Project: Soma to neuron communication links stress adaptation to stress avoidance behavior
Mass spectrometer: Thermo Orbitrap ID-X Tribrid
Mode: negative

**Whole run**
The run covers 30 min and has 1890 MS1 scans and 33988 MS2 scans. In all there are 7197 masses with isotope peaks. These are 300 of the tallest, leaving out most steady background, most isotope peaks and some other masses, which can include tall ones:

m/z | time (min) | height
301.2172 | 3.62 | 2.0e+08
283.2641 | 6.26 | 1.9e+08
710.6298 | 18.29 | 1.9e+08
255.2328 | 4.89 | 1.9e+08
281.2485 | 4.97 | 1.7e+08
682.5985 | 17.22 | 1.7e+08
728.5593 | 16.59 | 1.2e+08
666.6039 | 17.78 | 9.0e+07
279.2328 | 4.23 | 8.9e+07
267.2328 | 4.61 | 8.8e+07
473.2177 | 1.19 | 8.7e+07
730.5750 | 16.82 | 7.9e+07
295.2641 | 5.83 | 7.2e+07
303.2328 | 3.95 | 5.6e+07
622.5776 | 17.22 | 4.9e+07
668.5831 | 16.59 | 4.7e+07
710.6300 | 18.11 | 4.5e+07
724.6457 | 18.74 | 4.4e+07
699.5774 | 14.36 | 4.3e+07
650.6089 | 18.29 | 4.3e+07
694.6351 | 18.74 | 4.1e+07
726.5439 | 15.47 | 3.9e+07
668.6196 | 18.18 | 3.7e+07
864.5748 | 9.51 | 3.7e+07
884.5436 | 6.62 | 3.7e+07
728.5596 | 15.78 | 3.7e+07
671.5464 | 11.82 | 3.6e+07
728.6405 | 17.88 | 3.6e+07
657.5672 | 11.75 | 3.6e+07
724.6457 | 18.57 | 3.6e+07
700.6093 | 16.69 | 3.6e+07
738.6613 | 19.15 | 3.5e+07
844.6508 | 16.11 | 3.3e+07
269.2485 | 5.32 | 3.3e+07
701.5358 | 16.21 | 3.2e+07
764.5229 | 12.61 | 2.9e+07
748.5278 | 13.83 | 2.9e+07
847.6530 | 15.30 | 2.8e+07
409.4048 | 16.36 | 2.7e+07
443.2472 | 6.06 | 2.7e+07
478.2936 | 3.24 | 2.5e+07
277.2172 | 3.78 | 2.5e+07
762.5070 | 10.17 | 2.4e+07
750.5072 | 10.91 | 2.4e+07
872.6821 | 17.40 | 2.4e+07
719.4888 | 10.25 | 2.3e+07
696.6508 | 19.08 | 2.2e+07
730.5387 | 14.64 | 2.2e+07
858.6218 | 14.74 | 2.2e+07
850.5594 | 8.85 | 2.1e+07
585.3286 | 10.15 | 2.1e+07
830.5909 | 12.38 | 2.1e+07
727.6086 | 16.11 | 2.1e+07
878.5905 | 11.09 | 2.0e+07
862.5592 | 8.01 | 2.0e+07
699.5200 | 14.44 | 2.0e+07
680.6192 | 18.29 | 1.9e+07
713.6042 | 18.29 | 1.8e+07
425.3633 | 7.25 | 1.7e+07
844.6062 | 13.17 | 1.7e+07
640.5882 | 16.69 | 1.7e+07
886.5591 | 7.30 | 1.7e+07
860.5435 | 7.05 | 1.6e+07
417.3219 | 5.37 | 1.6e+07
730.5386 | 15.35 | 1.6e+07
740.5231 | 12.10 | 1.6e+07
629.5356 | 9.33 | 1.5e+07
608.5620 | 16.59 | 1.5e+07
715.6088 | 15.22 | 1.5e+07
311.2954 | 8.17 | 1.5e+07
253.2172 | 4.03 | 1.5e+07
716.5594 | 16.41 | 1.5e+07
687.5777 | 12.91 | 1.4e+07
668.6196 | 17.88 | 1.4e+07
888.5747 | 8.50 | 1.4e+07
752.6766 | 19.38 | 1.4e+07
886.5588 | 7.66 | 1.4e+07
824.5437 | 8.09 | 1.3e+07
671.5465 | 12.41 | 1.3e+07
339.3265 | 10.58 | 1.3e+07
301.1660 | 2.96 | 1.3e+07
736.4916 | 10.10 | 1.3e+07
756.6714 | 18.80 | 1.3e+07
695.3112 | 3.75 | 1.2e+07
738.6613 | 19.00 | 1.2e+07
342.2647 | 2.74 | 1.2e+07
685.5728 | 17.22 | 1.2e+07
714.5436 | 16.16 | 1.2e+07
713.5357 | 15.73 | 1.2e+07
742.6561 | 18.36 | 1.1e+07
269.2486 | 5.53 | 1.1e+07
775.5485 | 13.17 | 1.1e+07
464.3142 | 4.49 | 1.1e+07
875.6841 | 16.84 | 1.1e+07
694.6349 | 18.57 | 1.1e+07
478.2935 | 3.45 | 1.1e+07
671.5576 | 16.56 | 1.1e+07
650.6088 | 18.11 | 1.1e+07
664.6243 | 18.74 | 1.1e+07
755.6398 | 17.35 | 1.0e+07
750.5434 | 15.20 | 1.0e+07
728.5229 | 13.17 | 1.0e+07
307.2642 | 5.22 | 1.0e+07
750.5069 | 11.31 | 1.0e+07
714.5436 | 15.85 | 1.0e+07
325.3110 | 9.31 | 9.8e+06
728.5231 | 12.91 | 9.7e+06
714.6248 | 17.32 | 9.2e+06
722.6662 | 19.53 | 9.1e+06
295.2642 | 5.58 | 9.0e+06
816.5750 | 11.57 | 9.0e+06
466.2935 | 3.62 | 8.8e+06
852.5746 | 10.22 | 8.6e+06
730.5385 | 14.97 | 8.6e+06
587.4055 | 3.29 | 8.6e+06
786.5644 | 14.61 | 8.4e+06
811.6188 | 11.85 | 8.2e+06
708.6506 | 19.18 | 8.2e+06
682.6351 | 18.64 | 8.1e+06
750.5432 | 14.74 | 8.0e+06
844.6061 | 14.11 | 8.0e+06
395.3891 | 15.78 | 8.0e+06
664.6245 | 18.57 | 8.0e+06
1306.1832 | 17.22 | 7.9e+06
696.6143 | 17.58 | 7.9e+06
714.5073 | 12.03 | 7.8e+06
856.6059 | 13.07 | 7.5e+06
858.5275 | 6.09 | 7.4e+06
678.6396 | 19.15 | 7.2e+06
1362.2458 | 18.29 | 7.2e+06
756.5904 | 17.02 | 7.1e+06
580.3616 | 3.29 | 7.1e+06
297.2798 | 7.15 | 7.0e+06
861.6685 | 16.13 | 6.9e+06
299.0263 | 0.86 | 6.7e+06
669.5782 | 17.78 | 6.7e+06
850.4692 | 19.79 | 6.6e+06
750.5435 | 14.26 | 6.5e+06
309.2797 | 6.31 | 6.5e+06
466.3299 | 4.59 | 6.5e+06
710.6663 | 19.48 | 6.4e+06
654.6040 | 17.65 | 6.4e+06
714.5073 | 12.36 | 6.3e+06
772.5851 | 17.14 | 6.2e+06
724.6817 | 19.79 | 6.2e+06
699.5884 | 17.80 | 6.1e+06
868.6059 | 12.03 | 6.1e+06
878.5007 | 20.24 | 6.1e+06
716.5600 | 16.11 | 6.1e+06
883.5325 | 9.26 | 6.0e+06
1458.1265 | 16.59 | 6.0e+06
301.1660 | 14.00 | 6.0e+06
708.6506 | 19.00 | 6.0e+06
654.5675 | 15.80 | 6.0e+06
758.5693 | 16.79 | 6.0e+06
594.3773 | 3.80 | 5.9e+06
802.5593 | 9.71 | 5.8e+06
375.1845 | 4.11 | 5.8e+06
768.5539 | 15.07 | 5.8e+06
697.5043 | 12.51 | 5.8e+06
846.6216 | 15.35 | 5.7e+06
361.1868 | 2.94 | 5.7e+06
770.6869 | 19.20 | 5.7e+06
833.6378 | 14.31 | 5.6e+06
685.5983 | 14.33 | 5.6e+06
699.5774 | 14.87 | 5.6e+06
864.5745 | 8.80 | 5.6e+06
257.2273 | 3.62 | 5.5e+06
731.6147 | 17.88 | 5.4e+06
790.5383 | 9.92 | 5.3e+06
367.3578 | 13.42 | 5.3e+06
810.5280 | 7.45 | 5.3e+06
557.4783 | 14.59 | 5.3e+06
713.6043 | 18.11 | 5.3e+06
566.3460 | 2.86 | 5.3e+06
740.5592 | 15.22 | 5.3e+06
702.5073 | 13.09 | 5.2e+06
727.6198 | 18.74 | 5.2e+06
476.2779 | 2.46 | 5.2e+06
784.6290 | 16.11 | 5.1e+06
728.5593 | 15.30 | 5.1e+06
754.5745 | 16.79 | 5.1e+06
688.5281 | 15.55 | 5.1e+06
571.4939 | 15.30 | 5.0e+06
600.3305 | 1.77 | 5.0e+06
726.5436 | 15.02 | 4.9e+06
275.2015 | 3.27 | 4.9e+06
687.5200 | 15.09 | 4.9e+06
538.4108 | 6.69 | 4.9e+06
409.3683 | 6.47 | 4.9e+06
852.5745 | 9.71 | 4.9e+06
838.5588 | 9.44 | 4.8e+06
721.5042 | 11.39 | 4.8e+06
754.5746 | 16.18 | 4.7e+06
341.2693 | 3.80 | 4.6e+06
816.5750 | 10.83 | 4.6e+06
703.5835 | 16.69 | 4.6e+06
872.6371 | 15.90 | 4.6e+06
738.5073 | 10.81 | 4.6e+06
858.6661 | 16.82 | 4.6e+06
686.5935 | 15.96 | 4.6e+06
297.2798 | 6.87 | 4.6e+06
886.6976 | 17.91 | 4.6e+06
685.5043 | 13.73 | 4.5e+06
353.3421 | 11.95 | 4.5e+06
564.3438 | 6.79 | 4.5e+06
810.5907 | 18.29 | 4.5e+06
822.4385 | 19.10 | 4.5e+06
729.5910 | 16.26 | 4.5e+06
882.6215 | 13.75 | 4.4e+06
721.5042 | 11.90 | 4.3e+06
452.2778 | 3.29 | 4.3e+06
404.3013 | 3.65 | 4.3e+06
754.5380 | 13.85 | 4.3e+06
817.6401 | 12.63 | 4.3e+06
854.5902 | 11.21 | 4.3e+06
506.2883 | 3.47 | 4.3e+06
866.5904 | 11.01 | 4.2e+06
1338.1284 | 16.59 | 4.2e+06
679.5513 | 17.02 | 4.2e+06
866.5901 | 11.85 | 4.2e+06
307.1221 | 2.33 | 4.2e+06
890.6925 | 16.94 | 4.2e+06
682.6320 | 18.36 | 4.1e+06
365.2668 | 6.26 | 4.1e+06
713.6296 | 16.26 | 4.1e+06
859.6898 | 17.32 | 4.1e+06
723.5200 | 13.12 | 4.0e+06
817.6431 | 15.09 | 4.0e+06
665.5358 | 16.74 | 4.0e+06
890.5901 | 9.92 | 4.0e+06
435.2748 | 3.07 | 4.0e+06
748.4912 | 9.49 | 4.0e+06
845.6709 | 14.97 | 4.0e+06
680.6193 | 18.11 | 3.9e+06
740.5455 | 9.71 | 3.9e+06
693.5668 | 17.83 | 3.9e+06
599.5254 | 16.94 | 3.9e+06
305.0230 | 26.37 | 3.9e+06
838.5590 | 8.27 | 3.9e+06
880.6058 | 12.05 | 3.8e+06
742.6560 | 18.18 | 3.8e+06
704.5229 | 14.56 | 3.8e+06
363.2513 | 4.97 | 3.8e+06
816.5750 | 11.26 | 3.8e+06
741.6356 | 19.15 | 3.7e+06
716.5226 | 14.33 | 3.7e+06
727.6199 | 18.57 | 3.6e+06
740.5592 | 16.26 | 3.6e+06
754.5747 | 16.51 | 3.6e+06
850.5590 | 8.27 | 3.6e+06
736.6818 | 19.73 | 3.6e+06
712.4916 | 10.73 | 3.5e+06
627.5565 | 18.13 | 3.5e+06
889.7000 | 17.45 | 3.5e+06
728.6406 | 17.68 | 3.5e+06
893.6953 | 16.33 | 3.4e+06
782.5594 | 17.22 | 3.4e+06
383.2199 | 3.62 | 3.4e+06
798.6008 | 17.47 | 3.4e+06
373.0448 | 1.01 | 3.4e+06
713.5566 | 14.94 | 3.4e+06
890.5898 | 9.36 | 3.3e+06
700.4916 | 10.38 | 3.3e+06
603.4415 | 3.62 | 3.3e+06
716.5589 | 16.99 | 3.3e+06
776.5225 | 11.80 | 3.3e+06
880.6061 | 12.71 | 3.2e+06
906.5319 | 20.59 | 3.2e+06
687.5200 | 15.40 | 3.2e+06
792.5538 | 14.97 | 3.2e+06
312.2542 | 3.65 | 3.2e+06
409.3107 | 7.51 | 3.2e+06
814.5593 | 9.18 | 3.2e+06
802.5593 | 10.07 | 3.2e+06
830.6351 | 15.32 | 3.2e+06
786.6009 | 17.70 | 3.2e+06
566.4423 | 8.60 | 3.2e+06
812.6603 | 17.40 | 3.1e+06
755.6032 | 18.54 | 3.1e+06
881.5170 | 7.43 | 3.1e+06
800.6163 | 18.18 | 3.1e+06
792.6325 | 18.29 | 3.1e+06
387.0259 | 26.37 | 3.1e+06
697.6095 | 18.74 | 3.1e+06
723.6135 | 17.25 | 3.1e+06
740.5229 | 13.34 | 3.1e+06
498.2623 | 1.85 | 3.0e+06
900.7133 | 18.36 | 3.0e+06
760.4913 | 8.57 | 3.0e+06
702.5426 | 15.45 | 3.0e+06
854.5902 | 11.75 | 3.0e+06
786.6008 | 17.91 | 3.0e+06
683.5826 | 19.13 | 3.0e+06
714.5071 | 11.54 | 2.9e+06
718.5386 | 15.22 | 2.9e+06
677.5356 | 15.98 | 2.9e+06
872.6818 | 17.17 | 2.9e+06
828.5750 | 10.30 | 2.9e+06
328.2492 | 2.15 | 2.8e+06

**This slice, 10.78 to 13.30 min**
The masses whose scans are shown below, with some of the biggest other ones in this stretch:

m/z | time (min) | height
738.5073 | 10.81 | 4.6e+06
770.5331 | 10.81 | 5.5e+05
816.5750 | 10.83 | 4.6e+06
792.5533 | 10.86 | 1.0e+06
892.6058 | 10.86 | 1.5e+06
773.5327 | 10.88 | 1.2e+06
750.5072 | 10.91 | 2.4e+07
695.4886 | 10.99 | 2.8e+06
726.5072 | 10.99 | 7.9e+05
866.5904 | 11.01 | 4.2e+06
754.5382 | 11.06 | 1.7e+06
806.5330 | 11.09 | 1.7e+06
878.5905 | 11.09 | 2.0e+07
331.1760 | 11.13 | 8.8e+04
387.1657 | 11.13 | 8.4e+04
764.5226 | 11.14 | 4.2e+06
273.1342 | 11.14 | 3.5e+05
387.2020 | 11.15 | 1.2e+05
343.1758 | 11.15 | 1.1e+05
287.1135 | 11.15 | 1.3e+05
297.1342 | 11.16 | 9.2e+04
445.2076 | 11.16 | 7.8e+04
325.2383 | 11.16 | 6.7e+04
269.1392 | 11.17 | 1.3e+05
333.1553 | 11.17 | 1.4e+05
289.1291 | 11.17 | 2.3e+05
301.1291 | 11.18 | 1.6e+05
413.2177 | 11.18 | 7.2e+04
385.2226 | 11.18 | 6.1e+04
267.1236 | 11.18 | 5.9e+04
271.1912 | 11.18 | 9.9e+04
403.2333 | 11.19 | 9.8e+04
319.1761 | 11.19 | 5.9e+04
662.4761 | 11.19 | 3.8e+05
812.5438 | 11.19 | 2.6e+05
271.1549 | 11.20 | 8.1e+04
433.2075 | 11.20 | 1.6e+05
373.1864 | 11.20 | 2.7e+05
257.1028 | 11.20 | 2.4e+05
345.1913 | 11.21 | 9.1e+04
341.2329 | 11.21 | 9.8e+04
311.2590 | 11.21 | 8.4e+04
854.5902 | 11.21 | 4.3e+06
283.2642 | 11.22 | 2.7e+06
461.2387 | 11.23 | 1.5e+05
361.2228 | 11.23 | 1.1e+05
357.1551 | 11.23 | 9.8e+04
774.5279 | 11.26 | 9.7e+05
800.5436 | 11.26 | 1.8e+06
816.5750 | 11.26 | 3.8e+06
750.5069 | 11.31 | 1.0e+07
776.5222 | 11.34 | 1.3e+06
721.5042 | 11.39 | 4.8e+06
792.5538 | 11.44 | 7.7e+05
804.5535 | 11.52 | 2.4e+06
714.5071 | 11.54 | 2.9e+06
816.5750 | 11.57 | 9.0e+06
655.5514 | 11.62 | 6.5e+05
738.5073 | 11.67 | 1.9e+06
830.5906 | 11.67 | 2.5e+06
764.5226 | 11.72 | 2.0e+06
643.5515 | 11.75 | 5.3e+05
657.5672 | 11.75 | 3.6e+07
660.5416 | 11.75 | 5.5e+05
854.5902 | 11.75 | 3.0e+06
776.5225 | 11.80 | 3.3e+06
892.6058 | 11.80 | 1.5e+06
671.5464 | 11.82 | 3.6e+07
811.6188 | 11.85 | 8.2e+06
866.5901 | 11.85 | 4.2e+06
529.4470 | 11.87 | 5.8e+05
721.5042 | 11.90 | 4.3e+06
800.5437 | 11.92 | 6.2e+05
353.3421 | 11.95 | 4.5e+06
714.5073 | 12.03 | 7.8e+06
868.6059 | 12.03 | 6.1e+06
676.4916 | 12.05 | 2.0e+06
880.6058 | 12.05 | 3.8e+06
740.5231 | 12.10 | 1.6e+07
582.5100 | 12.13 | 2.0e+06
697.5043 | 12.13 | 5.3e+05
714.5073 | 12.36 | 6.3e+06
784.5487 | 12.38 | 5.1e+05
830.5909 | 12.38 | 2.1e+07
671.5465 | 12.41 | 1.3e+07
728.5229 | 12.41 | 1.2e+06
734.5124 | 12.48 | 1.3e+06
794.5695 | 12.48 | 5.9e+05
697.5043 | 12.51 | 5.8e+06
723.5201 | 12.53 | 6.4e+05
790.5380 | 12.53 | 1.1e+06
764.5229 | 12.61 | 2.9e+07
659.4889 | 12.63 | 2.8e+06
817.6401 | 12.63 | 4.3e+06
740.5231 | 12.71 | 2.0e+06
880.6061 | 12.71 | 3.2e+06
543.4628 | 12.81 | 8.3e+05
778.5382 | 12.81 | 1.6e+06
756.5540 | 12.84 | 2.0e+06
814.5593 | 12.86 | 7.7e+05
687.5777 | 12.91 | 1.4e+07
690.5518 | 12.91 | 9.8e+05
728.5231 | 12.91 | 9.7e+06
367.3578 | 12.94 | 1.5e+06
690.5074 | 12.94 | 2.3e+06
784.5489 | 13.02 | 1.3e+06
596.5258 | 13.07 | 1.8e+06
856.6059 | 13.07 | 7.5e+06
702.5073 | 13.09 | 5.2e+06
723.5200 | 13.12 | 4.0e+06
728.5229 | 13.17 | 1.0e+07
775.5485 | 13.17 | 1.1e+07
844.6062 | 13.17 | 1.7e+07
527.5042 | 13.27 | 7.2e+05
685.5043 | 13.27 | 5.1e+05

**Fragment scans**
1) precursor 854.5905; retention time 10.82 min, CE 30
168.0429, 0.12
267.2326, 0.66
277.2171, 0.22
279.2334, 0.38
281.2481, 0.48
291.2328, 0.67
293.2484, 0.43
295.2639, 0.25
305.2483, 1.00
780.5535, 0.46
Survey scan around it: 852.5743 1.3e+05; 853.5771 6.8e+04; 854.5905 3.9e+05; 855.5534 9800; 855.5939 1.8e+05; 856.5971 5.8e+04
Fragments are those of a phosphatidylcholine. Mass fits PC 37:4, C45H82NO8P, as [M+CH3COO]-.
Annotated peaks:
168.0429 C4H11NO4P-
267.2326 C17H31O2-
277.2171 C18H29O2-
279.2334 C18H31O2-
281.2481 C18H33O2-
291.2328 C19H31O2-
293.2484 C19H33O2-
295.2639 C19H35O2-
305.2483 C20H33O2-
780.5535 C44H79NO8P- (C3H6O2 lost)

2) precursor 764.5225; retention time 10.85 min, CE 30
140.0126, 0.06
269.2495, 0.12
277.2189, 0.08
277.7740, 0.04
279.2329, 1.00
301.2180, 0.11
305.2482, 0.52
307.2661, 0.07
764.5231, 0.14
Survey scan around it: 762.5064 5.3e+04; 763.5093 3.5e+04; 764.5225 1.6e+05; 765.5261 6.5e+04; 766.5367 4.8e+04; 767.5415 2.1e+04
phosphatidylethanolamine; PE 18:2_20:3; C43H76NO8P; [M-H]-.
Annotated peaks:
140.0126 C2H7NO4P-
269.2495 C17H33O2-
279.2329 C18H31O2-
301.2180 C20H29O2-
305.2482 C20H33O2-
764.5231 C43H75NO8P- (precursor)

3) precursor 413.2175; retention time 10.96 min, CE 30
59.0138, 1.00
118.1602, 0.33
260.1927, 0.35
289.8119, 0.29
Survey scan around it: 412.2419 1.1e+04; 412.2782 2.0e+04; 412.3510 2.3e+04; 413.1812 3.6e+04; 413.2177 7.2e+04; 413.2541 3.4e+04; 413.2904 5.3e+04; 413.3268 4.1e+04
Best ion formula, uncertain: C21H33O8-. Estimated probability 0.62. The spectrum may be mixed.
Annotated peaks:
59.0138 C2H3O2-

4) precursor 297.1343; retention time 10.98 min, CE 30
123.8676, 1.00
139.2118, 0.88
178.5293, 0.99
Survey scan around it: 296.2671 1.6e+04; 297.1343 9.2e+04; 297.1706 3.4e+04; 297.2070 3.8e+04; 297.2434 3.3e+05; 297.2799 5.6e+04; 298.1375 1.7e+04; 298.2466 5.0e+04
Best ion formula, uncertain: C15H21O6-. A better scan would help confirm this. The spectrum may be mixed.

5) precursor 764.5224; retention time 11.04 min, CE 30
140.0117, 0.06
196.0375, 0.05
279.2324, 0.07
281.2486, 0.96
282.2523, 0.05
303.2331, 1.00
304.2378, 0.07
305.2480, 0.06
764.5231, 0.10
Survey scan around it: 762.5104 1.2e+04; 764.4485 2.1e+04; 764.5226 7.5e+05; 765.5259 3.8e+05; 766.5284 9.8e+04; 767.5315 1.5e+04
Lipid: PE 18:1_20:4 (C43H76NO8P, [M-H]-). Chain lengths come from the fragments; sn-positions and double-bond positions are open.
Annotated peaks:
140.0117 C2H7NO4P-
196.0375 C5H11NO5P-
279.2324 C18H31O2-
281.2486 C18H33O2-
303.2331 C20H31O2-
305.2480 C20H33O2-
764.5231 C43H75NO8P- (precursor)

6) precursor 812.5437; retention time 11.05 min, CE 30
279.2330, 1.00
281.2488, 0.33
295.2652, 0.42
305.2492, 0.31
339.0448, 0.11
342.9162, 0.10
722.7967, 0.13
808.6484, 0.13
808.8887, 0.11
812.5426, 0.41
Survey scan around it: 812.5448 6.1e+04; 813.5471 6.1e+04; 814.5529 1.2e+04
Best ion formula, uncertain: C44H79NO10P-. Estimated probability 0.63.
Annotated peaks:
279.2330 C18H31O2-
281.2488 C18H33O2-
305.2492 C20H33O2-
812.5426 C44H79NO10P- (precursor)

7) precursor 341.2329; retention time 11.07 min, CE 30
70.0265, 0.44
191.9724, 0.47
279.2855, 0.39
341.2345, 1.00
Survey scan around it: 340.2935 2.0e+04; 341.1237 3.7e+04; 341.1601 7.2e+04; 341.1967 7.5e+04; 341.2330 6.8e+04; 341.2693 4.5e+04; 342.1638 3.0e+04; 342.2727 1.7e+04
Best ion formula, uncertain: C19H33O5-. A better scan would help confirm this. The spectrum may be mixed.

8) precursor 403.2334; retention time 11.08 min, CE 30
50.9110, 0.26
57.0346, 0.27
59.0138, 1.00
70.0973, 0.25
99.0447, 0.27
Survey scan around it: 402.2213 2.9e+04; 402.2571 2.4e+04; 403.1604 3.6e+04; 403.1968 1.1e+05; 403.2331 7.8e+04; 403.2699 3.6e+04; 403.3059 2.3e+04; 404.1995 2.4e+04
The ion is C20H35O8-. Estimated probability 0.95.
Annotated peaks:
57.0346 C3H5O-
59.0138 C2H3O2-
99.0447 C5H7O2-

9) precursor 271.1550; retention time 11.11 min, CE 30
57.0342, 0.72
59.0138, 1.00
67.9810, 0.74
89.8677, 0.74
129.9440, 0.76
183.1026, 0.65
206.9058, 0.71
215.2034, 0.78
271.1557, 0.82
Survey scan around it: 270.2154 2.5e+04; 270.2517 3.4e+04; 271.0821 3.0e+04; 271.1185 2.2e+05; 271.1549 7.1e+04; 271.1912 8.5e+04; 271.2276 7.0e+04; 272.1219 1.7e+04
Best ion formula, uncertain: C14H23O5-. A better scan would help confirm this. The spectrum may be mixed.

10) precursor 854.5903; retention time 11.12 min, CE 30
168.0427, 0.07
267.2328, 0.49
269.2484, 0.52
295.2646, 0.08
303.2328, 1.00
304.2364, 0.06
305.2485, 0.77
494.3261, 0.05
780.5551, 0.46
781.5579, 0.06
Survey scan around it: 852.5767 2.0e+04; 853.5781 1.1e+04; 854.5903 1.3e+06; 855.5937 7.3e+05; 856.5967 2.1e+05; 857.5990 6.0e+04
Level 3: PC 37:4 | C45H82NO8P | [M+CH3COO]-. Only the total of carbons and double bonds is known.
Annotated peaks:
168.0427 C4H11NO4P-
267.2328 C17H31O2-
269.2484 C17H33O2-
295.2646 C19H35O2-
303.2328 C20H31O2-
305.2485 C20H33O2-
494.3261 C24H49NO7P-
780.5551 C44H79NO8P- (C3H6O2 lost)

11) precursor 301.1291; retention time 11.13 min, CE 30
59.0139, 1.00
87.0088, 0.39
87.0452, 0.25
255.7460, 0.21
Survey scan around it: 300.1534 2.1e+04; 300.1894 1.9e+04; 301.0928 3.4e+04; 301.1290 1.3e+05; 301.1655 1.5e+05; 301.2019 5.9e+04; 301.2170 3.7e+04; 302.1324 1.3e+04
The ion is C14H21O7-. Estimated probability 0.98.
Annotated peaks:
59.0139 C2H3O2-
87.0088 C3H3O3-
87.0452 C4H7O2-

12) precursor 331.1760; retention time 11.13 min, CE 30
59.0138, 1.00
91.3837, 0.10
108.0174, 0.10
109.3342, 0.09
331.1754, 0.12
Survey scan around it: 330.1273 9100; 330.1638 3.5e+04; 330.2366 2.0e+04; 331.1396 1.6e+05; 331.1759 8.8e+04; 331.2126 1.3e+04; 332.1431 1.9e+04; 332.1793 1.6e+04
The ion is C16H27O7-. A better scan would help confirm this. Estimated probability 0.96. The spectrum may be mixed.
Annotated peaks:
59.0138 C2H3O2-
331.1754 C16H27O7- (precursor)

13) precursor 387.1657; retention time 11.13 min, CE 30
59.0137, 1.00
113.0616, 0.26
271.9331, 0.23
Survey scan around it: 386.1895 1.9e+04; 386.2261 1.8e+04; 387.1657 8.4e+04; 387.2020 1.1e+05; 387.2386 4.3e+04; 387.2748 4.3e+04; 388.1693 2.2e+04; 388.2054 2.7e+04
The ion is C18H27O9-. Estimated probability 0.97.
Annotated peaks:
59.0137 C2H3O2-
113.0616 C6H9O2-

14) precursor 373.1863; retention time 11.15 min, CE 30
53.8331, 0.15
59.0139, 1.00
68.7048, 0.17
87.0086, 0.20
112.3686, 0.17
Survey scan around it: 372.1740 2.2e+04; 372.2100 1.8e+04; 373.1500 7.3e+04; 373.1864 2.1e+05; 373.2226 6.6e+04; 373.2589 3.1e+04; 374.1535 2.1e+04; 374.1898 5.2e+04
The ion is C18H29O8-. Estimated probability 0.99.
Annotated peaks:
59.0139 C2H3O2-
87.0086 C3H3O3-

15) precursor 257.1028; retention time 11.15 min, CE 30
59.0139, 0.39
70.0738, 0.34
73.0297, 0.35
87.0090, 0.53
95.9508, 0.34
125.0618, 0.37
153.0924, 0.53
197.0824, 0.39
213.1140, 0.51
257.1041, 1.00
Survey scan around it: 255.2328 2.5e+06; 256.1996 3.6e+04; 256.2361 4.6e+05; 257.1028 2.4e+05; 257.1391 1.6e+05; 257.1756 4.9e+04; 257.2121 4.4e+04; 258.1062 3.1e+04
The ion is C12H17O6-. Estimated probability 0.98.
Annotated peaks:
59.0139 C2H3O2-
73.0297 C3H5O2-
87.0090 C3H3O3-
125.0618 C7H9O2-
153.0924 C9H13O2-
197.0824 C10H13O4- (C2H4O2 lost)
213.1140 C11H17O4- (CO2 lost)
257.1041 C12H17O6- (precursor)

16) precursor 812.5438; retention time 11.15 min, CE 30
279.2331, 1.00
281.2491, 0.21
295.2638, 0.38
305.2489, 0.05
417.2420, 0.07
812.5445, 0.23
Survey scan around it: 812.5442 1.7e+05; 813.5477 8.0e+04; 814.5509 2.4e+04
Best ion formula, uncertain: C44H79NO10P-. Estimated probability 0.63.
Annotated peaks:
279.2331 C18H31O2-
281.2491 C18H33O2-
295.2638 C19H35O2-
305.2489 C20H33O2-
417.2420 C21H38O6P-
812.5445 C44H79NO10P- (precursor)

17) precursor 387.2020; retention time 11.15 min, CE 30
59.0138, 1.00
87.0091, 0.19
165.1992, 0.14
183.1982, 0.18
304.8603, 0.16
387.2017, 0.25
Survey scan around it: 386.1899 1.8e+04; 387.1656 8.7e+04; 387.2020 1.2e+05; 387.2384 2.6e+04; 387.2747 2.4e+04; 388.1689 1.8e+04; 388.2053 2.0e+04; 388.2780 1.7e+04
The ion is C19H31O8-. Estimated probability 0.92.
Annotated peaks:
59.0138 C2H3O2-
87.0091 C3H3O3-
387.2017 C19H31O8- (precursor)

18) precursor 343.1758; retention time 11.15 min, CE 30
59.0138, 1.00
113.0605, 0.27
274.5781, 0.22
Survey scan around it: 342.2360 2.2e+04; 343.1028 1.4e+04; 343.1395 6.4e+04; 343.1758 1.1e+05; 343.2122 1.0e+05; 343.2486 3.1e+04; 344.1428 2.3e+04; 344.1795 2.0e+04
The ion is C17H27O7-. Estimated probability 0.99. The spectrum may be mixed.
Annotated peaks:
59.0138 C2H3O2-
113.0605 C6H9O2-

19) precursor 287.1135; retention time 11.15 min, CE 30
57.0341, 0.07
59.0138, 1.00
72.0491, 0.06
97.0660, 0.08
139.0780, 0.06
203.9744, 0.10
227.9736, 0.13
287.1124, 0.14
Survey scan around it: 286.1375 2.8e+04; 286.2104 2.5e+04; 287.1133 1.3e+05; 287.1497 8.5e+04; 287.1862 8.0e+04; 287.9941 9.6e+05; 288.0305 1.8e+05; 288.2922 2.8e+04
Best ion formula, uncertain: C13H19O7-. Estimated probability 0.56. The spectrum may be mixed.
Annotated peaks:
57.0341 C3H5O-
59.0138 C2H3O2-
97.0660 C6H9O-
287.1124 C13H19O7- (precursor)

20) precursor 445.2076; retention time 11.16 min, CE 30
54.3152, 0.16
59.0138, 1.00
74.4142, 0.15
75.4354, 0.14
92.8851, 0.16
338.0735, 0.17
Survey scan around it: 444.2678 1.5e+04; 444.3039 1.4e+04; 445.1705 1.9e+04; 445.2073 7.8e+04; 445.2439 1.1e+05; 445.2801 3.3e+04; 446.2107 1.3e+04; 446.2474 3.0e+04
Best ion formula, uncertain: C21H33O10-. A better scan would help confirm this. Estimated probability 0.80. The spectrum may be mixed.
Annotated peaks:
59.0138 C2H3O2-

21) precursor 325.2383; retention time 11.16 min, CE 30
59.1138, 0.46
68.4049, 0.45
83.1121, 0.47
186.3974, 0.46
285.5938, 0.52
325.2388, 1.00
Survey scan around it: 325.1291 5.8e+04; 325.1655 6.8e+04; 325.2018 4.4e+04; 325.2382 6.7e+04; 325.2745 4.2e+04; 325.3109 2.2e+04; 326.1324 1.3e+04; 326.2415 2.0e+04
Best ion formula, uncertain: C19H33O4-. A better scan would help confirm this. Some main peaks are unassigned, so the spectrum may be mixed. The spectrum may be mixed.

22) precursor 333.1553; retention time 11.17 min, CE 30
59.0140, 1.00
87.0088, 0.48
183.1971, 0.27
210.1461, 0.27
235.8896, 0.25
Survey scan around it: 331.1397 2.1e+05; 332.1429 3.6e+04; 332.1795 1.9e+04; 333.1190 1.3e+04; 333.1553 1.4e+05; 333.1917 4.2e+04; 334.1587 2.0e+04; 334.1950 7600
The ion is C15H25O8-. Estimated probability 0.91.
Annotated peaks:
59.0140 C2H3O2-
87.0088 C3H3O3-

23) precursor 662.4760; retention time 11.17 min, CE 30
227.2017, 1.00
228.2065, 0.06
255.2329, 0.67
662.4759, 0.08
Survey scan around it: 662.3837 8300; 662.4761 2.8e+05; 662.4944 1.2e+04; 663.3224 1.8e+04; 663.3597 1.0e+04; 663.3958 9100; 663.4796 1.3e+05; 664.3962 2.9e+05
Level 3: PE 14:0_16:0 | C35H70NO8P | [M-H]-.
Annotated peaks:
227.2017 C14H27O2-
255.2329 C16H31O2-
662.4759 C35H69NO8P- (precursor)

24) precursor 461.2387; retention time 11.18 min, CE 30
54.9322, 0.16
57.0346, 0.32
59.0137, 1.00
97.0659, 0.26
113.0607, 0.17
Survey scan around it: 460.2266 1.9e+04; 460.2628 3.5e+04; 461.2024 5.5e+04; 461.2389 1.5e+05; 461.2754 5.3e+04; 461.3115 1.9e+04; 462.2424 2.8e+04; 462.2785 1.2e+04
Best ion formula, uncertain: C22H37O10-. Estimated probability 0.57.
Annotated peaks:
57.0346 C3H5O-
59.0137 C2H3O2-
97.0659 C6H9O-
113.0607 C6H9O2-

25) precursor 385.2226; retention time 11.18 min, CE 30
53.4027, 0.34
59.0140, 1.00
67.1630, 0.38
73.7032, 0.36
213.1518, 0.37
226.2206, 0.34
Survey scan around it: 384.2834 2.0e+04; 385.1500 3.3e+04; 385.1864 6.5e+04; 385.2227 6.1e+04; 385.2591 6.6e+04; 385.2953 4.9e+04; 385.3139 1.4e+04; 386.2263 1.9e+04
Best ion formula, uncertain: C20H33O7-. Some main peaks are unassigned, so the spectrum may be mixed. The spectrum may be mixed.

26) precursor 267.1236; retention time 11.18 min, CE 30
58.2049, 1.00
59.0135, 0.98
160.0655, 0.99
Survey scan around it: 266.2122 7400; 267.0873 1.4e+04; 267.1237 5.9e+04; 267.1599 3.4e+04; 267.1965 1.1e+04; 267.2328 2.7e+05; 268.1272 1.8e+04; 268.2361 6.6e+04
The ion is C14H19O5-. This ion alone may not settle the call. The spectrum may be mixed.

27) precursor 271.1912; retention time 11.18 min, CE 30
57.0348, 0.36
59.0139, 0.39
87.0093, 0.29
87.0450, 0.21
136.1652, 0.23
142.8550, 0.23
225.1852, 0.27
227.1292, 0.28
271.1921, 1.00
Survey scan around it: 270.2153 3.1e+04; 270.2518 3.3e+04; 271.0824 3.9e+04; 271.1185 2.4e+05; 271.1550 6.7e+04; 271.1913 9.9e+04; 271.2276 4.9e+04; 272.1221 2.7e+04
The ion is C15H27O4-. Estimated probability 0.97.
Annotated peaks:
57.0348 C3H5O-
59.0139 C2H3O2-
87.0093 C3H3O3-
87.0450 C4H7O2-
225.1852 C14H25O2- (CH2O2 lost)
227.1292 C12H19O4- (C3H8 lost)
271.1921 C15H27O4- (precursor)

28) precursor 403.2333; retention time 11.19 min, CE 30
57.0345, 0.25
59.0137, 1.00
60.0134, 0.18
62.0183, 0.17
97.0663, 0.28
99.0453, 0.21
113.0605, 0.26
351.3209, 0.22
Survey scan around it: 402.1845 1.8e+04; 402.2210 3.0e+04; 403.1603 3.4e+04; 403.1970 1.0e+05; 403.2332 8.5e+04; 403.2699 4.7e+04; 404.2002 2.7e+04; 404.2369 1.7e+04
The ion is C20H35O8-. Estimated probability 0.98.
Annotated peaks:
57.0345 C3H5O-
59.0137 C2H3O2-
97.0663 C6H9O-
99.0453 C5H7O2-
113.0605 C6H9O2-

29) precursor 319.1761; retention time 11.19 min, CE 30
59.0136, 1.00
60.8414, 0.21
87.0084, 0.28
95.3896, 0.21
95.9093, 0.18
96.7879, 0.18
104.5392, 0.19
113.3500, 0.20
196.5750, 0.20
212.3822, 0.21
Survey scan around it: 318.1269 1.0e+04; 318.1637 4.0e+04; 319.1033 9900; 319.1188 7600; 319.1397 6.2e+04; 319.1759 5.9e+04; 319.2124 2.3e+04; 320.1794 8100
The ion is C15H27O7-. Some main peaks are unassigned, so the spectrum may be mixed. The spectrum may be mixed.

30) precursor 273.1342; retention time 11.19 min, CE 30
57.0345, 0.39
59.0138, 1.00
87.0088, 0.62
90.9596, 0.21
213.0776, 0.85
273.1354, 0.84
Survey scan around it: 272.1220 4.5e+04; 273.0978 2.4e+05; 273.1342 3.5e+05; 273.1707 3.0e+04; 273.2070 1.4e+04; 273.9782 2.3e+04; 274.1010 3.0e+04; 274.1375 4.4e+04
The ion is C13H21O6-. Estimated probability 1.00.
Annotated peaks:
57.0345 C3H5O-
59.0138 C2H3O2-
87.0088 C3H3O3-
213.0776 C10H13O5- (C3H8O lost)
273.1354 C13H21O6- (precursor)

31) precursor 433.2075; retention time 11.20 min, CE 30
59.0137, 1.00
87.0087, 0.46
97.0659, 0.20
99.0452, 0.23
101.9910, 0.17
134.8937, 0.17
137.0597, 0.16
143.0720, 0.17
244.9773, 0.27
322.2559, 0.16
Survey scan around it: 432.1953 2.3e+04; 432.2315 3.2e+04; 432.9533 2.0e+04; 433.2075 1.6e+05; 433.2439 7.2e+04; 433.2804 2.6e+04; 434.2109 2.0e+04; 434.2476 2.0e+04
The ion is C20H33O10-. Estimated probability 0.97.
Annotated peaks:
59.0137 C2H3O2-
87.0087 C3H3O3-
97.0659 C6H9O-
99.0452 C5H7O2-
143.0720 C7H11O3-

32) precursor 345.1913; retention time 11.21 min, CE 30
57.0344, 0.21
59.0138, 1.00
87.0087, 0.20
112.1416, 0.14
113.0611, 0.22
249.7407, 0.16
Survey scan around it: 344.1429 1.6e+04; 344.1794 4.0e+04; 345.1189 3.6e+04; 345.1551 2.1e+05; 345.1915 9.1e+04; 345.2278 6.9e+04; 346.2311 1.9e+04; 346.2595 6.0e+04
The ion is C17H29O7-. Estimated probability 0.98.
Annotated peaks:
57.0344 C3H5O-
59.0138 C2H3O2-
87.0087 C3H3O3-
113.0611 C6H9O2-

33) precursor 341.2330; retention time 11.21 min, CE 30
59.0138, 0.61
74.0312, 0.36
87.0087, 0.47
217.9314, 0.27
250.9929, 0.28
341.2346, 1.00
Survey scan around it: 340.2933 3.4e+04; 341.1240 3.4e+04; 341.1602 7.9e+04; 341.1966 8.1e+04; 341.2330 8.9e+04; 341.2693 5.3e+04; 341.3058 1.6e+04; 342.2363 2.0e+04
The ion is C19H33O5-. Estimated probability 0.90.
Annotated peaks:
59.0138 C2H3O2-
87.0087 C3H3O3-
341.2346 C19H33O5- (precursor)

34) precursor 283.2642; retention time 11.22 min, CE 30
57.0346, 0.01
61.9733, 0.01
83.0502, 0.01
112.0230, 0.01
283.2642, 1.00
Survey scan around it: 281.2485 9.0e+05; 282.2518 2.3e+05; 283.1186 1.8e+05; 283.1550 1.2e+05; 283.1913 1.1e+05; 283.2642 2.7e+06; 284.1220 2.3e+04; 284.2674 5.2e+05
The ion is C18H35O2-. May be an in-source fragment. Estimated probability 0.95.
Annotated peaks:
57.0346 C3H5O-
83.0502 C5H7O-
283.2642 C18H35O2- (precursor)

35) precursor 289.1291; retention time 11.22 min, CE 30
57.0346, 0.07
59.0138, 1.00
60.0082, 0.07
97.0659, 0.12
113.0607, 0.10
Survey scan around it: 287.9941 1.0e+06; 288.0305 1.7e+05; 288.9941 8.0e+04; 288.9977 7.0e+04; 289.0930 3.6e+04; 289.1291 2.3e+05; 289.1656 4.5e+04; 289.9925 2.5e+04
Best ion formula, uncertain: C13H21O7-. Estimated probability 0.82. The spectrum may be mixed.
Annotated peaks:
57.0346 C3H5O-
59.0138 C2H3O2-
97.0659 C6H9O-
113.0607 C6H9O2-

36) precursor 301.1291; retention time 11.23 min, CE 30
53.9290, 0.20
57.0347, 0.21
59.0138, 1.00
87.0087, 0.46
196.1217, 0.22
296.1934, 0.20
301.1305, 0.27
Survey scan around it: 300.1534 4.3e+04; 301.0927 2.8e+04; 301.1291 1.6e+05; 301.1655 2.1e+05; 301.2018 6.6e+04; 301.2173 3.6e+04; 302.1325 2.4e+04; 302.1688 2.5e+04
The ion is C14H21O7-. Estimated probability 0.98.
Annotated peaks:
57.0347 C3H5O-
59.0138 C2H3O2-
87.0087 C3H3O3-
301.1305 C14H21O7- (precursor)

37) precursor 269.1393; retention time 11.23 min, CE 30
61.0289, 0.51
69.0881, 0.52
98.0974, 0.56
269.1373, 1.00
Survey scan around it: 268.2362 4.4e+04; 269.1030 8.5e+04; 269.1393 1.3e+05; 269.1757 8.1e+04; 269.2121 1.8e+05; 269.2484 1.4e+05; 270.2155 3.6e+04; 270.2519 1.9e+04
The ion is C14H21O5-. A better scan would help confirm this. The spectrum may be mixed.

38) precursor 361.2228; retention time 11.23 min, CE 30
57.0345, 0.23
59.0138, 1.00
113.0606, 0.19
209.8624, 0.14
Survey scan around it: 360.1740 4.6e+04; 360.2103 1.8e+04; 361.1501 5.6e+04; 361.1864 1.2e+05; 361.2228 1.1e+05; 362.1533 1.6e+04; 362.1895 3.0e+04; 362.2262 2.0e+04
The ion is C18H33O7-. Estimated probability 0.99.
Annotated peaks:
57.0345 C3H5O-
59.0138 C2H3O2-
113.0606 C6H9O2-

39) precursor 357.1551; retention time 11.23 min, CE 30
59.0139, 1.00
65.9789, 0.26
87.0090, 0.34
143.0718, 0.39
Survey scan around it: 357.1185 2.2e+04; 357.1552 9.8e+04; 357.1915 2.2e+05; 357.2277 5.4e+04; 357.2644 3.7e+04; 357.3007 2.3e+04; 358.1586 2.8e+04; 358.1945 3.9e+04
The ion is C17H25O8-. A better scan would help confirm this. Estimated probability 0.94. The spectrum may be mixed.
Annotated peaks:
59.0139 C2H3O2-
87.0090 C3H3O3-
143.0718 C7H11O3-

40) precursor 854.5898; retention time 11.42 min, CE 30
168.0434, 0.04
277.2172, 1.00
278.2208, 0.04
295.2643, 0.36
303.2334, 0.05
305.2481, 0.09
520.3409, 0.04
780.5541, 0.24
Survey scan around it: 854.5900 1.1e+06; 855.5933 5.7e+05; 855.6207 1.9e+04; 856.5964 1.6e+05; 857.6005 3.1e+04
phosphatidylcholine; PC 18:3_19:1; C45H82NO8P; [M+CH3COO]-.
Annotated peaks:
168.0434 C4H11NO4P-
277.2172 C18H29O2-
295.2643 C19H35O2-
303.2334 C20H31O2-
305.2481 C20H33O2-
520.3409 C26H51NO7P-
780.5541 C44H79NO8P- (C3H6O2 lost)

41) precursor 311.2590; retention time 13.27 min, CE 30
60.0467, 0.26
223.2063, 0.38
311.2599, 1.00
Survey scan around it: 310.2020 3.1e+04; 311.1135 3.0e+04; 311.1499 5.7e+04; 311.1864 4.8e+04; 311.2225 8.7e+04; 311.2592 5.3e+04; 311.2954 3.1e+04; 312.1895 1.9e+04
The ion is C19H35O3-. A better scan would help confirm this. Estimated probability 0.97. The spectrum may be mixed.
Annotated peaks:
223.2063 C15H27O- (C4H8O2 lost)
311.2599 C19H35O3- (precursor)

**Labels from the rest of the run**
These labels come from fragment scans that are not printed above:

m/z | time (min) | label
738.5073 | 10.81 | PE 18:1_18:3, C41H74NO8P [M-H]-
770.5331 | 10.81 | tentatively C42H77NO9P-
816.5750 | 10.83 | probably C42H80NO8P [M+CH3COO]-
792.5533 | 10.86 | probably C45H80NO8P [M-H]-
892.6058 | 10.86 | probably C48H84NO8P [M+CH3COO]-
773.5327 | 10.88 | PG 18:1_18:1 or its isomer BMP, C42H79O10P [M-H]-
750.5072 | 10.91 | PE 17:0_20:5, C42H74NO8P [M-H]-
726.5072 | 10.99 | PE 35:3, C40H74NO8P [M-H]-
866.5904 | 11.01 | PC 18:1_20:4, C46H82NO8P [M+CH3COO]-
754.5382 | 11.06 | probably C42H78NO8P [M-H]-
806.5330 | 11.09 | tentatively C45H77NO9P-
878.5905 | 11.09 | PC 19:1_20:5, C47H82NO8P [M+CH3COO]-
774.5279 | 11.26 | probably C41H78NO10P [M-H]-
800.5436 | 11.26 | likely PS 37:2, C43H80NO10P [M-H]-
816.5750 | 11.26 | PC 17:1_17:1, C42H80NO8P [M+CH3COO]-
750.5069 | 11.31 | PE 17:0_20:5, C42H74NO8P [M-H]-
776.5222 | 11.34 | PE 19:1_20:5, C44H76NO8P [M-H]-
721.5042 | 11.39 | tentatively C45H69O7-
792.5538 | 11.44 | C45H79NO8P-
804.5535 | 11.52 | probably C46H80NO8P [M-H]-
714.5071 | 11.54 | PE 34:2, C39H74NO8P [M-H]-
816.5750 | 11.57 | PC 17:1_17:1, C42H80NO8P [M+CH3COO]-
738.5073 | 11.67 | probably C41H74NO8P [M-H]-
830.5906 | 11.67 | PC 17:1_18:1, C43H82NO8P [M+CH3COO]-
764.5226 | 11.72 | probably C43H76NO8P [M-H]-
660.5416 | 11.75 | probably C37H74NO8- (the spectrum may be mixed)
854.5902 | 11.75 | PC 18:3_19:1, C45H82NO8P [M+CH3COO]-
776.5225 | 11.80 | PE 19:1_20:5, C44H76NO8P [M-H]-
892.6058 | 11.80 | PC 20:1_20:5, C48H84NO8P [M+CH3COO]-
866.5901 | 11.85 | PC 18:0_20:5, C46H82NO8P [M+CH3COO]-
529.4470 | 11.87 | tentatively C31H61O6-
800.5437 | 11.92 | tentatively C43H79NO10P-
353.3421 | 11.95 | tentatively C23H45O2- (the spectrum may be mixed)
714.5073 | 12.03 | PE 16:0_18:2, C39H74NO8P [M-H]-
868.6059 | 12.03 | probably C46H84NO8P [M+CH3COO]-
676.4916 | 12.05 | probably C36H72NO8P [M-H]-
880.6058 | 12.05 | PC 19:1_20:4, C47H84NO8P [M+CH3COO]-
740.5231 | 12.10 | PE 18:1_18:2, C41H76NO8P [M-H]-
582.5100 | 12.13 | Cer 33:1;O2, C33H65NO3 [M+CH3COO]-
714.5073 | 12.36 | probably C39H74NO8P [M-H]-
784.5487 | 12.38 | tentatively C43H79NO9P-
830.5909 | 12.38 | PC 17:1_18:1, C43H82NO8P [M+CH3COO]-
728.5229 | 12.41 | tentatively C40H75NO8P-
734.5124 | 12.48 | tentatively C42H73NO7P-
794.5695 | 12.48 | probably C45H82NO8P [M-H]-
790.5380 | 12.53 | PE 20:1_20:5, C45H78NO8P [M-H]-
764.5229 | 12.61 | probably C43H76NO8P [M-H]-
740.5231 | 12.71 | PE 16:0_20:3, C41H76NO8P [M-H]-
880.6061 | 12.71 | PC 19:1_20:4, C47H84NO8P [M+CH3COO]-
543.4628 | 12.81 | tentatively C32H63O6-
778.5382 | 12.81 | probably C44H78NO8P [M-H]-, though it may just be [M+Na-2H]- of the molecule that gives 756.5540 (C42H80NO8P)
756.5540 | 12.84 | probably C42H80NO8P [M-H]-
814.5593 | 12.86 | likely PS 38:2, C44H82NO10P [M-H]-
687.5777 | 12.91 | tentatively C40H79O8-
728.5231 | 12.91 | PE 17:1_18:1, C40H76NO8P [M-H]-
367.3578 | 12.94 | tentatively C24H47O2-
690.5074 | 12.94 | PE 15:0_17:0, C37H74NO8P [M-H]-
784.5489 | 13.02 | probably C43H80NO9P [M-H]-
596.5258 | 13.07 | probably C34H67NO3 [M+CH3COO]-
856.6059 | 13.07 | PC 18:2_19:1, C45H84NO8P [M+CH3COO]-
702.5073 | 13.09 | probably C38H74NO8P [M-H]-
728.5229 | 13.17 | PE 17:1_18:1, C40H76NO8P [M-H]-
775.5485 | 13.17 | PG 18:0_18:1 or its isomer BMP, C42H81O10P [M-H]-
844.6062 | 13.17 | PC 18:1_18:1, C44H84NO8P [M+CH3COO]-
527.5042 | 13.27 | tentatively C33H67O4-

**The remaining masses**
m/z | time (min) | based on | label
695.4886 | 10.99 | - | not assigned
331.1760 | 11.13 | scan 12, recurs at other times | probably C16H27O7- (the spectrum may be mixed) (perhaps background, or a peak's tail)
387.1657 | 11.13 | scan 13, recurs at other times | C18H27O9- (perhaps background, or a peak's tail)
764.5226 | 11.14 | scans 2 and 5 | PE 18:2_20:3, C43H76NO8P [M-H]-
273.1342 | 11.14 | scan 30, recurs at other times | C13H21O6- (perhaps background, or a peak's tail)
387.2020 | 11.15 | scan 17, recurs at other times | C19H31O8- (perhaps background, or a peak's tail)
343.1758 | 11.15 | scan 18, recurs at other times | C17H27O7- (the spectrum may be mixed) (perhaps background, or a peak's tail)
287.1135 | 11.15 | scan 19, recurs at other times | tentatively C13H19O7- (the spectrum may be mixed) (perhaps background, or a peak's tail)
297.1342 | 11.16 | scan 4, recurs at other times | tentatively C15H21O6- (the spectrum may be mixed) (perhaps background, or a peak's tail)
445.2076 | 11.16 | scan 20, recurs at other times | tentatively C21H33O10- (the spectrum may be mixed) (perhaps background, or a peak's tail)
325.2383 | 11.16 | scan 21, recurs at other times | tentatively C19H33O4- (the spectrum may be mixed) (perhaps background, or a peak's tail)
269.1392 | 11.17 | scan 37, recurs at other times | probably C14H21O5- (the spectrum may be mixed) (perhaps background, or a peak's tail)
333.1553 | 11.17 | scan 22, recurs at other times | C15H25O8- (perhaps background, or a peak's tail)
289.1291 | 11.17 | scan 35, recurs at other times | tentatively C13H21O7- (the spectrum may be mixed) (perhaps background, or a peak's tail)
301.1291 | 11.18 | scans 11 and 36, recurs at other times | C14H21O7- (perhaps background, or a peak's tail)
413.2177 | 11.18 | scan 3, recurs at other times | tentatively C21H33O8- (the spectrum may be mixed) (perhaps background, or a peak's tail)
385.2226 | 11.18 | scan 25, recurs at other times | tentatively C20H33O7- (the spectrum may be mixed) (perhaps background, or a peak's tail)
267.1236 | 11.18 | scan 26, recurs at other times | probably C14H19O5- (the spectrum may be mixed) (perhaps background, or a peak's tail)
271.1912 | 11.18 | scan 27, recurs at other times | C15H27O4- (perhaps background, or a peak's tail)
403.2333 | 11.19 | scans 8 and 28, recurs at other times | C20H35O8- (perhaps background, or a peak's tail)
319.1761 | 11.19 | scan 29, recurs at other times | probably C15H27O7- (the spectrum may be mixed) (perhaps background, or a peak's tail)
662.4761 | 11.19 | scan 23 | PE 14:0_16:0, C35H70NO8P [M-H]-
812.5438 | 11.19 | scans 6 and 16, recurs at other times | tentatively C44H79NO10P- (perhaps background, or a peak's tail)
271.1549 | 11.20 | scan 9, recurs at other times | tentatively C14H23O5- (the spectrum may be mixed) (perhaps background, or a peak's tail)
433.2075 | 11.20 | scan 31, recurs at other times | C20H33O10- (perhaps background, or a peak's tail)
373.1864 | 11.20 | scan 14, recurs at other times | C18H29O8- (perhaps background, or a peak's tail)
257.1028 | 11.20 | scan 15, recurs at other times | C12H17O6- (perhaps background, or a peak's tail)
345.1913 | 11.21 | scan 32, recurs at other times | C17H29O7- (perhaps background, or a peak's tail)
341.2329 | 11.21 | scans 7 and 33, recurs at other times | tentatively C19H33O5- (the spectrum may be mixed) (perhaps background, or a peak's tail)
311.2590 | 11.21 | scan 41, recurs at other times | probably C19H35O3- (the spectrum may be mixed) (perhaps background, or a peak's tail)
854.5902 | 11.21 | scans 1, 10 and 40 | PC 37:4, C45H82NO8P [M+CH3COO]-
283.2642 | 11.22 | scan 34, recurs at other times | C18H35O2- (perhaps background, or a peak's tail)
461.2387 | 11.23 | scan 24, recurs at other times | tentatively C22H37O10- (perhaps background, or a peak's tail)
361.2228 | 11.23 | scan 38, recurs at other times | C18H33O7- (perhaps background, or a peak's tail)
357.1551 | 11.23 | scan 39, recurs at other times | probably C17H25O8- (the spectrum may be mixed) (perhaps background, or a peak's tail)
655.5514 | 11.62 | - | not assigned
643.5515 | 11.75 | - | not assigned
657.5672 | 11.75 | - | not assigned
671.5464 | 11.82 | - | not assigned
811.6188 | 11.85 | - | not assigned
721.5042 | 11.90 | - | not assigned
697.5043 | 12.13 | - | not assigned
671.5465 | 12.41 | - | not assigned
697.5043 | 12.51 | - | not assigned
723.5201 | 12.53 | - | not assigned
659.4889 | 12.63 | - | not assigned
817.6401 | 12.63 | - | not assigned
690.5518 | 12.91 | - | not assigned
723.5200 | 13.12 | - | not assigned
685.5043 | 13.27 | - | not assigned